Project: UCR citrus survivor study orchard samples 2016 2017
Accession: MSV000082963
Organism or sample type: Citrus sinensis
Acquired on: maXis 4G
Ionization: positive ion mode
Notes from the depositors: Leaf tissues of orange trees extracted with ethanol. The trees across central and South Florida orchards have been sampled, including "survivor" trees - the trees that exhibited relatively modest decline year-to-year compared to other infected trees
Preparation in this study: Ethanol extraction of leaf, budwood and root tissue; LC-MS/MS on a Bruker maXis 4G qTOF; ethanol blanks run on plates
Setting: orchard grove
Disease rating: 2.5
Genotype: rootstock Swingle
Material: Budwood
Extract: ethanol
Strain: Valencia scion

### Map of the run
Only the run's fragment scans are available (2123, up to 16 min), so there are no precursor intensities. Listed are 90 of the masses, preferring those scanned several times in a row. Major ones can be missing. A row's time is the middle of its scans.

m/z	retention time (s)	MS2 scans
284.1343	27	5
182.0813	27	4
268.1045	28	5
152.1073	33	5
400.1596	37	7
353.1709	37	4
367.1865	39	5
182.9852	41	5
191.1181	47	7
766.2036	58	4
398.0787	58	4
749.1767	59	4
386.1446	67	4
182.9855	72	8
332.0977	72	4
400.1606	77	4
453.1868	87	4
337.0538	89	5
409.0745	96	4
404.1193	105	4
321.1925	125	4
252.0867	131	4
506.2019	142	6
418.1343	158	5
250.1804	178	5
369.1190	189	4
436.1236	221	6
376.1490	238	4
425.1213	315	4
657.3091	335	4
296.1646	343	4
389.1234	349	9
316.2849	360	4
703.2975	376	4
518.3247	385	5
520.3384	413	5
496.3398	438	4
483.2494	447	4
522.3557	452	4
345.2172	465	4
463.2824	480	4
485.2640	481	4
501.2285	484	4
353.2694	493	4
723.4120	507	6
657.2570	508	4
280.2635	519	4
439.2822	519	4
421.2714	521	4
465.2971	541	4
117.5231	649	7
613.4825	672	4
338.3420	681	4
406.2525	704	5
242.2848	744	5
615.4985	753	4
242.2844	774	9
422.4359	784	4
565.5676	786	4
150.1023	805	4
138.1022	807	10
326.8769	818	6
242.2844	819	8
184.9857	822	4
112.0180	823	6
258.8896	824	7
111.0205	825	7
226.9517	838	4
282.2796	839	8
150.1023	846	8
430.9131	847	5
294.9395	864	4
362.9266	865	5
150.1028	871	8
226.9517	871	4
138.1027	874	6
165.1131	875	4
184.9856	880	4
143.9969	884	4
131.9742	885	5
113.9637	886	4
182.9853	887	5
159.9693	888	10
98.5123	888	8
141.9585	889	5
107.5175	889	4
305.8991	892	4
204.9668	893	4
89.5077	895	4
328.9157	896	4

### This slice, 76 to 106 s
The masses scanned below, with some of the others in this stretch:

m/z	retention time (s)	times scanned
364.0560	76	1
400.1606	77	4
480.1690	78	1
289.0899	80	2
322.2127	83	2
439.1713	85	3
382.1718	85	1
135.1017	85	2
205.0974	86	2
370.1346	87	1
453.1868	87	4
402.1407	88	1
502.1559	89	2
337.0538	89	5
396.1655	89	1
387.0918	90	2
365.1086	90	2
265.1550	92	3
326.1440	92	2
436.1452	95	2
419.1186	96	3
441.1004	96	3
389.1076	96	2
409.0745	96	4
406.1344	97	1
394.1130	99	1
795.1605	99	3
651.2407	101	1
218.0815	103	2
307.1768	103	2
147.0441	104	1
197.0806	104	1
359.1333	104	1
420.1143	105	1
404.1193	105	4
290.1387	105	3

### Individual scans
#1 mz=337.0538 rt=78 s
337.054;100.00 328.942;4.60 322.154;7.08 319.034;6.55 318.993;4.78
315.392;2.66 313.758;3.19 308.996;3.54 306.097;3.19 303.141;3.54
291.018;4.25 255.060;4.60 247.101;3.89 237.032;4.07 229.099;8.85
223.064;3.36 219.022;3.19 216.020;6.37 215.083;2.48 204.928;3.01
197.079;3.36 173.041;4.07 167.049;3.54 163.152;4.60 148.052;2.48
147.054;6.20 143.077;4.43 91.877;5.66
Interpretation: Ion formula probably C14H10N4NaO5+. This ion alone may not settle the call.

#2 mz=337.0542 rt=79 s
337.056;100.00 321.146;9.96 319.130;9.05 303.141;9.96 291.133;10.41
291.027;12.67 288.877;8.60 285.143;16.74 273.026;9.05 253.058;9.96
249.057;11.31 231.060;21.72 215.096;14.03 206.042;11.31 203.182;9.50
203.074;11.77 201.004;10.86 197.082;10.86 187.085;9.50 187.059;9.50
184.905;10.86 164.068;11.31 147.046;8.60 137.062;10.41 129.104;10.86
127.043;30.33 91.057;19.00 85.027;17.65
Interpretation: Ion formula probably C14H10N4NaO5+. This ion alone may not settle the call.

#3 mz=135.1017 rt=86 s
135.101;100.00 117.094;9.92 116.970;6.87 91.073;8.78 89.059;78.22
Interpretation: [M+H]+ of C6H14O3, probably 2-(2-Ethoxyethoxy)ethanol, CCOCCOCCO. Likely class: Organooxygen compounds.
Assigned peaks: 89.059: C4H9O2+ (C2H6O lost) | 135.101: C6H15O3+ (precursor)
Chance of each structure for C6H14O3 [M+H]+: 2-(2-Ethoxyethoxy)ethanol, CCOCCOCCO 80% | other 20%

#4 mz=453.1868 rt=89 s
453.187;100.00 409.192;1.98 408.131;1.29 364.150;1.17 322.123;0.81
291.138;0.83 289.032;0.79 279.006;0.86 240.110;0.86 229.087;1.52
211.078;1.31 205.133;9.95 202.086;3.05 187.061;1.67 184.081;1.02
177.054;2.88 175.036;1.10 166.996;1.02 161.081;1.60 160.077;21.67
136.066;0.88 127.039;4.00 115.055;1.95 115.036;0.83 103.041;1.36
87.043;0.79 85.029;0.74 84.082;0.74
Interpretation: Likely formula C21H28N2O9 ([M+H]+, ion C21H29N2O9+).
Assigned peaks: 115.055: C9H7+ | 127.039: C6H7O3+ | 160.077: C10H10NO+ | 175.036: C5H7N2O5+ | 177.054: C10H9O3+ | 184.081: C5H14NO6+ | 187.061: C8H11O5+ | 202.086: C12H12NO2+ | 205.133: C12H17N2O+ | 229.087: C14H13O3+ | 408.131: C19H22NO9+ (C2H7N lost) | 453.187: C21H29N2O9+ (precursor)
Chance of each structure for C21H28N2O9 [M+H]+: CN(C)CCc1c[nH]c2ccc(OC3OC(COC(=O)CC(=O)O)C(O)C(O)C3O)cc12 (in silico) 12% | CN(C)CCc1c[nH]c2cccc(OC3OC(COC(=O)CC(=O)O)C(O)C(O)C3O)c12 (in silico) 6% | other 82%

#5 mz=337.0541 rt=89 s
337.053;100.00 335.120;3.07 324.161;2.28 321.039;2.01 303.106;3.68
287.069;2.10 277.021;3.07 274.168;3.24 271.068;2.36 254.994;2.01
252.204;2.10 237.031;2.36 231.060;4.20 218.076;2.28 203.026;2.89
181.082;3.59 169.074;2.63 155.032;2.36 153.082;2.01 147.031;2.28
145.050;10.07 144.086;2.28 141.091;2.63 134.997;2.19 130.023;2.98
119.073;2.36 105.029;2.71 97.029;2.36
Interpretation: Ion formula probably C13H14NaO9+. This ion alone may not settle the call.

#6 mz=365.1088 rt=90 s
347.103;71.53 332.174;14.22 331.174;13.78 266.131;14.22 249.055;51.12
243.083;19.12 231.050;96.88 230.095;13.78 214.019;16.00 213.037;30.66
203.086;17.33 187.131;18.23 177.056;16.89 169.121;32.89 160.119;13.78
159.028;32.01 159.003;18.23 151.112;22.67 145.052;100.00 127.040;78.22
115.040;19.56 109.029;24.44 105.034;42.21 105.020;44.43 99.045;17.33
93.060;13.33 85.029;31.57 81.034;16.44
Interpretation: Ion formula probably C14H21O11+. This scan alone may not settle the call.

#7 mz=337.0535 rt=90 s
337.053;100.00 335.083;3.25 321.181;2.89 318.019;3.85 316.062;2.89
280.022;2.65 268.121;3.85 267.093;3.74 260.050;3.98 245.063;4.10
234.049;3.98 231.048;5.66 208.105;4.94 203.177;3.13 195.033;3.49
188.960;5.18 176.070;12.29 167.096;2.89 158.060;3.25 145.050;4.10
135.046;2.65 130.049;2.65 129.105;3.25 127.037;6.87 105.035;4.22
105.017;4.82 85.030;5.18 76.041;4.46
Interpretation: Ion formula probably C13H14NaO9+. This ion alone may not settle the call.

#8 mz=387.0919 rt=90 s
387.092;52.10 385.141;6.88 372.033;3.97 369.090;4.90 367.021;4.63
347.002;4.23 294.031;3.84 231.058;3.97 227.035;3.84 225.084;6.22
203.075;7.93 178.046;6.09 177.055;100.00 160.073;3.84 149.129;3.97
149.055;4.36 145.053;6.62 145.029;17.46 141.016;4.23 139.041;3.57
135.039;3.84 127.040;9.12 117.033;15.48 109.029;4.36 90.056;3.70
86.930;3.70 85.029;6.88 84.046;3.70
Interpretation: Likely formula C16H18O11 ([M+H]+, ion C16H19O11+). This scan alone may not settle the call.
Assigned peaks: 85.029: C4H5O2+ | 109.029: C6H5O2+ | 117.033: C8H5O+ | 127.040: C6H7O3+ | 145.029: C9H5O2+ | 177.055: C10H9O3+ | 387.092: C16H19O11+ (precursor)
Chance of each structure for C16H18O11 [M+H]+: O-Feruloylgalactaric acid, COc1cc(C=CC(=O)OC(C(=O)O)C(O)C(O)C(O)C(=O)O)ccc1O 26% | other 74%

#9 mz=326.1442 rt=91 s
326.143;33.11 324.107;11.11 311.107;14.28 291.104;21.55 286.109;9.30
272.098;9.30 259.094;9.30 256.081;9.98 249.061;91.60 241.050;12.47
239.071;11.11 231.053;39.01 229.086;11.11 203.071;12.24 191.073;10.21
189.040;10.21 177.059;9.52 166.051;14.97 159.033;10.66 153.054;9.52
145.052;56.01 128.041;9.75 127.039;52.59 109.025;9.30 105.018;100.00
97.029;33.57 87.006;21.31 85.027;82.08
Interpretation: Ion formula probably C12H24NO9+. This scan alone may not settle the call.
Assigned peaks: 97.029: C5H5O2+ | 105.018: C3H5O4+ | 127.039: C6H7O3+ | 153.054: C8H9O3+ | 166.051: C8H8NO3+ | 249.061: C9H13O8+ | 256.081: C11H14NO6+ | 272.098: C8H18NO9+ (C4H6 lost) | 326.143: C12H24NO9+ (precursor)

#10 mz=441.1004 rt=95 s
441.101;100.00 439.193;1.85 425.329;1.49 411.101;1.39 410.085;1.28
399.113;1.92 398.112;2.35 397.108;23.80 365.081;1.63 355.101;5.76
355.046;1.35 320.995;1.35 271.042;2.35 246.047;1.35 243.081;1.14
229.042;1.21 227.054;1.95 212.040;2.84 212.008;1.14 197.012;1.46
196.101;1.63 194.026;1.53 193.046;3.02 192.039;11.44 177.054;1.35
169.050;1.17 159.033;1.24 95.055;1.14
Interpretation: Ion formula probably C17H22NaO12+.
Assigned peaks: 169.050: C8H9O4+ | 193.046: C8H10NaO4+ | 271.042: C9H12NaO8+ | 355.101: C14H20NaO9+ (C3H2O3 lost) | 397.108: C16H22NaO10+ (CO2 lost) | 441.101: C17H22NaO12+ (precursor)

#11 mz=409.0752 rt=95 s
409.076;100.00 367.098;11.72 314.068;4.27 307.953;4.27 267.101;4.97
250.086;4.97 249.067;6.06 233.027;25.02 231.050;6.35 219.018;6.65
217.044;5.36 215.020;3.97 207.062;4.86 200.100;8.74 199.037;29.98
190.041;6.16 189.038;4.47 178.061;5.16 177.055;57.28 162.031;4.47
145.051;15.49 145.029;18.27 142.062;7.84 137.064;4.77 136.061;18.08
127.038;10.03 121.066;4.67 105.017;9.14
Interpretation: [M+Na]+ of C16H18O11, probably O-Feruloylgalactaric acid, COc1cc(C=CC(=O)OC(C(=O)O)C(O)C(O)C(O)C(=O)O)ccc1O. Likely class: Organooxygen compounds. This scan alone may not settle the call.
Assigned peaks: 105.017: C3H5O4+ | 121.066: C8H9O+ | 127.038: C6H7O3+ | 145.029: C9H5O2+ | 145.051: C6H9O4+ | 177.055: C10H9O3+ feruloyl acylium | 189.038: C5H10NaO6+ | 199.037: C10H8NaO3+ | 207.062: C9H12NaO4+ | 215.020: C8H7O7+ | 233.027: C6H10NaO8+ | 409.076: C16H18NaO11+ (precursor)
Chance of each structure for C16H18O11 [M+Na]+: O-Feruloylgalactaric acid, COc1cc(C=CC(=O)OC(C(=O)O)C(O)C(O)C(O)C(=O)O)ccc1O 80% | other 20%

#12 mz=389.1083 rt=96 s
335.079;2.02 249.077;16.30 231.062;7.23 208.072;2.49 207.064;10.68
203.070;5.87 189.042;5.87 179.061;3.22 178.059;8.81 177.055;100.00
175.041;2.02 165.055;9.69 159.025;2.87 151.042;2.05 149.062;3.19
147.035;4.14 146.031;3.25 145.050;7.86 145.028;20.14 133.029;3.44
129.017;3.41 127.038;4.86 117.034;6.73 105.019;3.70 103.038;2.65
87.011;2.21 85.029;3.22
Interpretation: Ion formula probably C16H21O11+.
Assigned peaks: 117.034: C8H5O+ | 127.038: C6H7O3+ | 145.028: C9H5O2+ | 145.050: C6H9O4+ | 165.055: C9H9O3+ | 177.055: C10H9O3+ | 203.070: C12H11O3+ | 249.077: C13H13O5+

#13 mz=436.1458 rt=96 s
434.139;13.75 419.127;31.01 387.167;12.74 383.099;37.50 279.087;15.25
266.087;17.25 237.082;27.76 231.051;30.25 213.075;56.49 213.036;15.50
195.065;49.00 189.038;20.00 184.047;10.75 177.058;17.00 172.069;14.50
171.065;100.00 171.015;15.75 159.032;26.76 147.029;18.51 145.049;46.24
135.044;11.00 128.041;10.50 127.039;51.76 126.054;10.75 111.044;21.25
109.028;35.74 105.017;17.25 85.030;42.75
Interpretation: Composition C17H26NO12+; not identified further. Likely class: Organooxygen compounds. This scan alone may not settle the call.
Assigned peaks: 85.030: C4H5O2+ | 109.028: C6H5O2+ | 111.044: C6H7O2+ | 127.039: C6H7O3+ | 135.044: C8H7O2+ | 145.049: C6H9O4+ | 147.029: C5H7O5+ | 171.065: C8H11O4+ | 189.038: C7H9O6+ | 195.065: C10H11O4+ | 213.075: C10H13O5+ | 231.051: C9H11O7+ | 266.087: C9H16NO8+ | 279.087: C14H15O6+ | 383.099: C17H19O10+ (2 H2O + NH3 lost)

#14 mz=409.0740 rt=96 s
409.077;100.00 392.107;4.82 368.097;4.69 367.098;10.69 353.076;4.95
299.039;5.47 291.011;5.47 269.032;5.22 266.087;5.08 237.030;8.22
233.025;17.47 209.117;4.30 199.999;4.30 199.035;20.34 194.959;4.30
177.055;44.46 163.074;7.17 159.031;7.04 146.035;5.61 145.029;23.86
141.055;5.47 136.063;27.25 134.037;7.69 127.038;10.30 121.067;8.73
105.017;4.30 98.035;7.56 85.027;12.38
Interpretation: Tentatively O-Feruloylgalactaric acid, COc1cc(C=CC(=O)OC(C(=O)O)C(O)C(O)C(O)C(=O)O)ccc1O or a related isomer (C16H18O11, [M+Na]+).
Assigned peaks: 105.017: C3H5O4+ | 127.038: C4H8NaO3+ | 141.055: C7H9O3+ | 145.029: C9H5O2+ | 163.074: C8H12NaO2+ | 177.055: C10H9O3+ | 291.011: C11H8NaO8+ | 409.077: C16H18NaO11+ (precursor)
Chance of each structure for C16H18O11 [M+Na]+: O-Feruloylgalactaric acid, COc1cc(C=CC(=O)OC(C(=O)O)C(O)C(O)C(O)C(=O)O)ccc1O 21% | other 79%

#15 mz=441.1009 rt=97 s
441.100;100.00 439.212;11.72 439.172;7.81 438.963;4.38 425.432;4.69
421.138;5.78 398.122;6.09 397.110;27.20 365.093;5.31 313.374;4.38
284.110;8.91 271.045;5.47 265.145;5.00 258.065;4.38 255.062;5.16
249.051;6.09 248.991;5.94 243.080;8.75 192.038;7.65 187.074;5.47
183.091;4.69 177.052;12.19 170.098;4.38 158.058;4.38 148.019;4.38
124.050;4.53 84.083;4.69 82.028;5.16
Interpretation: Ion formula probably C17H22NaO12+. This scan alone may not settle the call.
Assigned peaks: 177.052: C8H10NaO3+ | 255.062: C13H12NaO4+ | 397.110: C16H22NaO10+ (CO2 lost) | 441.100: C17H22NaO12+ (precursor)

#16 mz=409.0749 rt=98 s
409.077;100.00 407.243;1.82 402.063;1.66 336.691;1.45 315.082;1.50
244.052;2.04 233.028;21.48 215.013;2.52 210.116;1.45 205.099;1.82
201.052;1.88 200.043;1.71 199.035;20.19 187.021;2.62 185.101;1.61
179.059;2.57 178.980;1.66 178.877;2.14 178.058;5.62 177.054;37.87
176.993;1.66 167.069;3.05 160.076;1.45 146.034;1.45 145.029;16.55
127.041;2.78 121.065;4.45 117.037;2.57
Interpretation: [M+Na]+ of C16H18O11, probably O-Feruloylgalactaric acid, COc1cc(C=CC(=O)OC(C(=O)O)C(O)C(O)C(O)C(=O)O)ccc1O. Likely class: Organooxygen compounds.
Assigned peaks: 121.065: C8H9O+ | 145.029: C9H5O2+ | 167.069: C7H12NaO3+ | 177.054: C10H9O3+ feruloyl acylium | 187.021: C5H8NaO6+ | 201.052: C10H10NaO3+ | 409.077: C16H18NaO11+ (precursor)
Chance of each structure for C16H18O11 [M+Na]+: O-Feruloylgalactaric acid, COc1cc(C=CC(=O)OC(C(=O)O)C(O)C(O)C(O)C(=O)O)ccc1O 81% | other 19%

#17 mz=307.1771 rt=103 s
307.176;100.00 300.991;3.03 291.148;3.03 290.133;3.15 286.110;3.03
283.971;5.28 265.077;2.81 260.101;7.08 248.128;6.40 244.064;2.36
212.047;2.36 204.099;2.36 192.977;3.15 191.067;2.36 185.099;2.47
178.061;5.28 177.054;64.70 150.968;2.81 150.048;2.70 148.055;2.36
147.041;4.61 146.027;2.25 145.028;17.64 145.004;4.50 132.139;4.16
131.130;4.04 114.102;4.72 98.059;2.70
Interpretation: Tentatively Feruloyl agmatine, COc1cc(C=CC(=O)NCCCCNC(=N)N)ccc1O (C15H22N4O3, [M+H]+). Likely class: Cinnamic acids and derivatives.
Assigned peaks: 114.102: C5H12N3+ | 131.130: C5H15N4+ | 132.139: C7H18NO+ | 145.028: C9H5O2+ | 177.054: C10H9O3+ | 178.061: C8H8N3O2+ | 248.128: C14H18NO3+ (CH5N3 lost) | 291.148: C14H19N4O3+ (CH4 lost) | 307.176: C15H23N4O3+ (precursor)
Chance of each structure for C15H22N4O3 [M+H]+: Feruloyl agmatine, COc1cc(C=CC(=O)NCCCCNC(=N)N)ccc1O 52% | other 48%

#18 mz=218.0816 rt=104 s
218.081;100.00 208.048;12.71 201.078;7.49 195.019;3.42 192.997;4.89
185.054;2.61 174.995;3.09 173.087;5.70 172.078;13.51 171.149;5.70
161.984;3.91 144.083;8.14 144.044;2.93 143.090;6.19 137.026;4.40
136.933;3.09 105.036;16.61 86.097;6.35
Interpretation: Composition C12H12NO3+; not identified further. This scan alone may not settle the call.

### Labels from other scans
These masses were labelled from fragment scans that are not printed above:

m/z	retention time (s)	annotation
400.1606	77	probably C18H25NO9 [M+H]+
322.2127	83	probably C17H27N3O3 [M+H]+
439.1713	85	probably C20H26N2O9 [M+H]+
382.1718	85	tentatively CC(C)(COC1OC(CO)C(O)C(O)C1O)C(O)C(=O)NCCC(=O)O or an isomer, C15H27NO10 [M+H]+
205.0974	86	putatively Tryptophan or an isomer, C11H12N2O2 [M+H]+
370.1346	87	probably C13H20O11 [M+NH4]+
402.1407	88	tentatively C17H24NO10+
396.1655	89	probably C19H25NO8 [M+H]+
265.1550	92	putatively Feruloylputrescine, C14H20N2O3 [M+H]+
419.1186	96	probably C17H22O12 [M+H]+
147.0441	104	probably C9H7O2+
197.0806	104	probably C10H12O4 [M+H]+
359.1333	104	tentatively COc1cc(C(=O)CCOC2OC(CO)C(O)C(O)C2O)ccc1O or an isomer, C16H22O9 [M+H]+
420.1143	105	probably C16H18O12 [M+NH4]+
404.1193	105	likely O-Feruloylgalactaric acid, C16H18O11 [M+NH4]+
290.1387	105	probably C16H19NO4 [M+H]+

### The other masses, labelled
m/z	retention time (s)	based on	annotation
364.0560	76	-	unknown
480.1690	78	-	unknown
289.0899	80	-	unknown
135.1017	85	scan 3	likely 2-(2-Ethoxyethoxy)ethanol, C6H14O3 [M+H]+, usually a lab contaminant
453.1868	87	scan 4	probably C21H28N2O9 [M+H]+
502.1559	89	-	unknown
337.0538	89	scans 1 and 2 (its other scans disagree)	tentatively C14H10N4NaO5+
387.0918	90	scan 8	probably C16H18O11 [M+H]+
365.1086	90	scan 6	tentatively C14H21O11+
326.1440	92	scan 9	tentatively C12H24NO9+
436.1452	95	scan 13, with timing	probably [M+NH4]+ of the molecule that gives 419.1186 (C17H22O12)
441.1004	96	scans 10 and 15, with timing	probably [M+Na]+ of the molecule that gives 419.1186 (C17H22O12)
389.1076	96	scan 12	tentatively C16H21O11+
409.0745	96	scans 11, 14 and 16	likely O-Feruloylgalactaric acid, C16H18O11 [M+Na]+
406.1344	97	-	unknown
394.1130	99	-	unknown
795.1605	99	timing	probably [2M+Na]+ of the molecule that gives 409.0745 (likely O-Feruloylgalactaric acid)
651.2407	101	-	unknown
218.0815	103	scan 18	probably C12H12NO3+
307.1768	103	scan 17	tentatively Feruloyl agmatine, C15H22N4O3 [M+H]+

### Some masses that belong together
- At 96 s, 3 masses probably come from one molecule, C17H22O12: 419.1186 [M+H]+, 441.1004 [M+Na]+ and 436.1452 [M+NH4]+.
- At 96 s, 2 masses probably come from one molecule, likely O-Feruloylgalactaric acid (C16H18O11): 409.0745 [M+Na]+ and 795.1605 [2M+Na]+.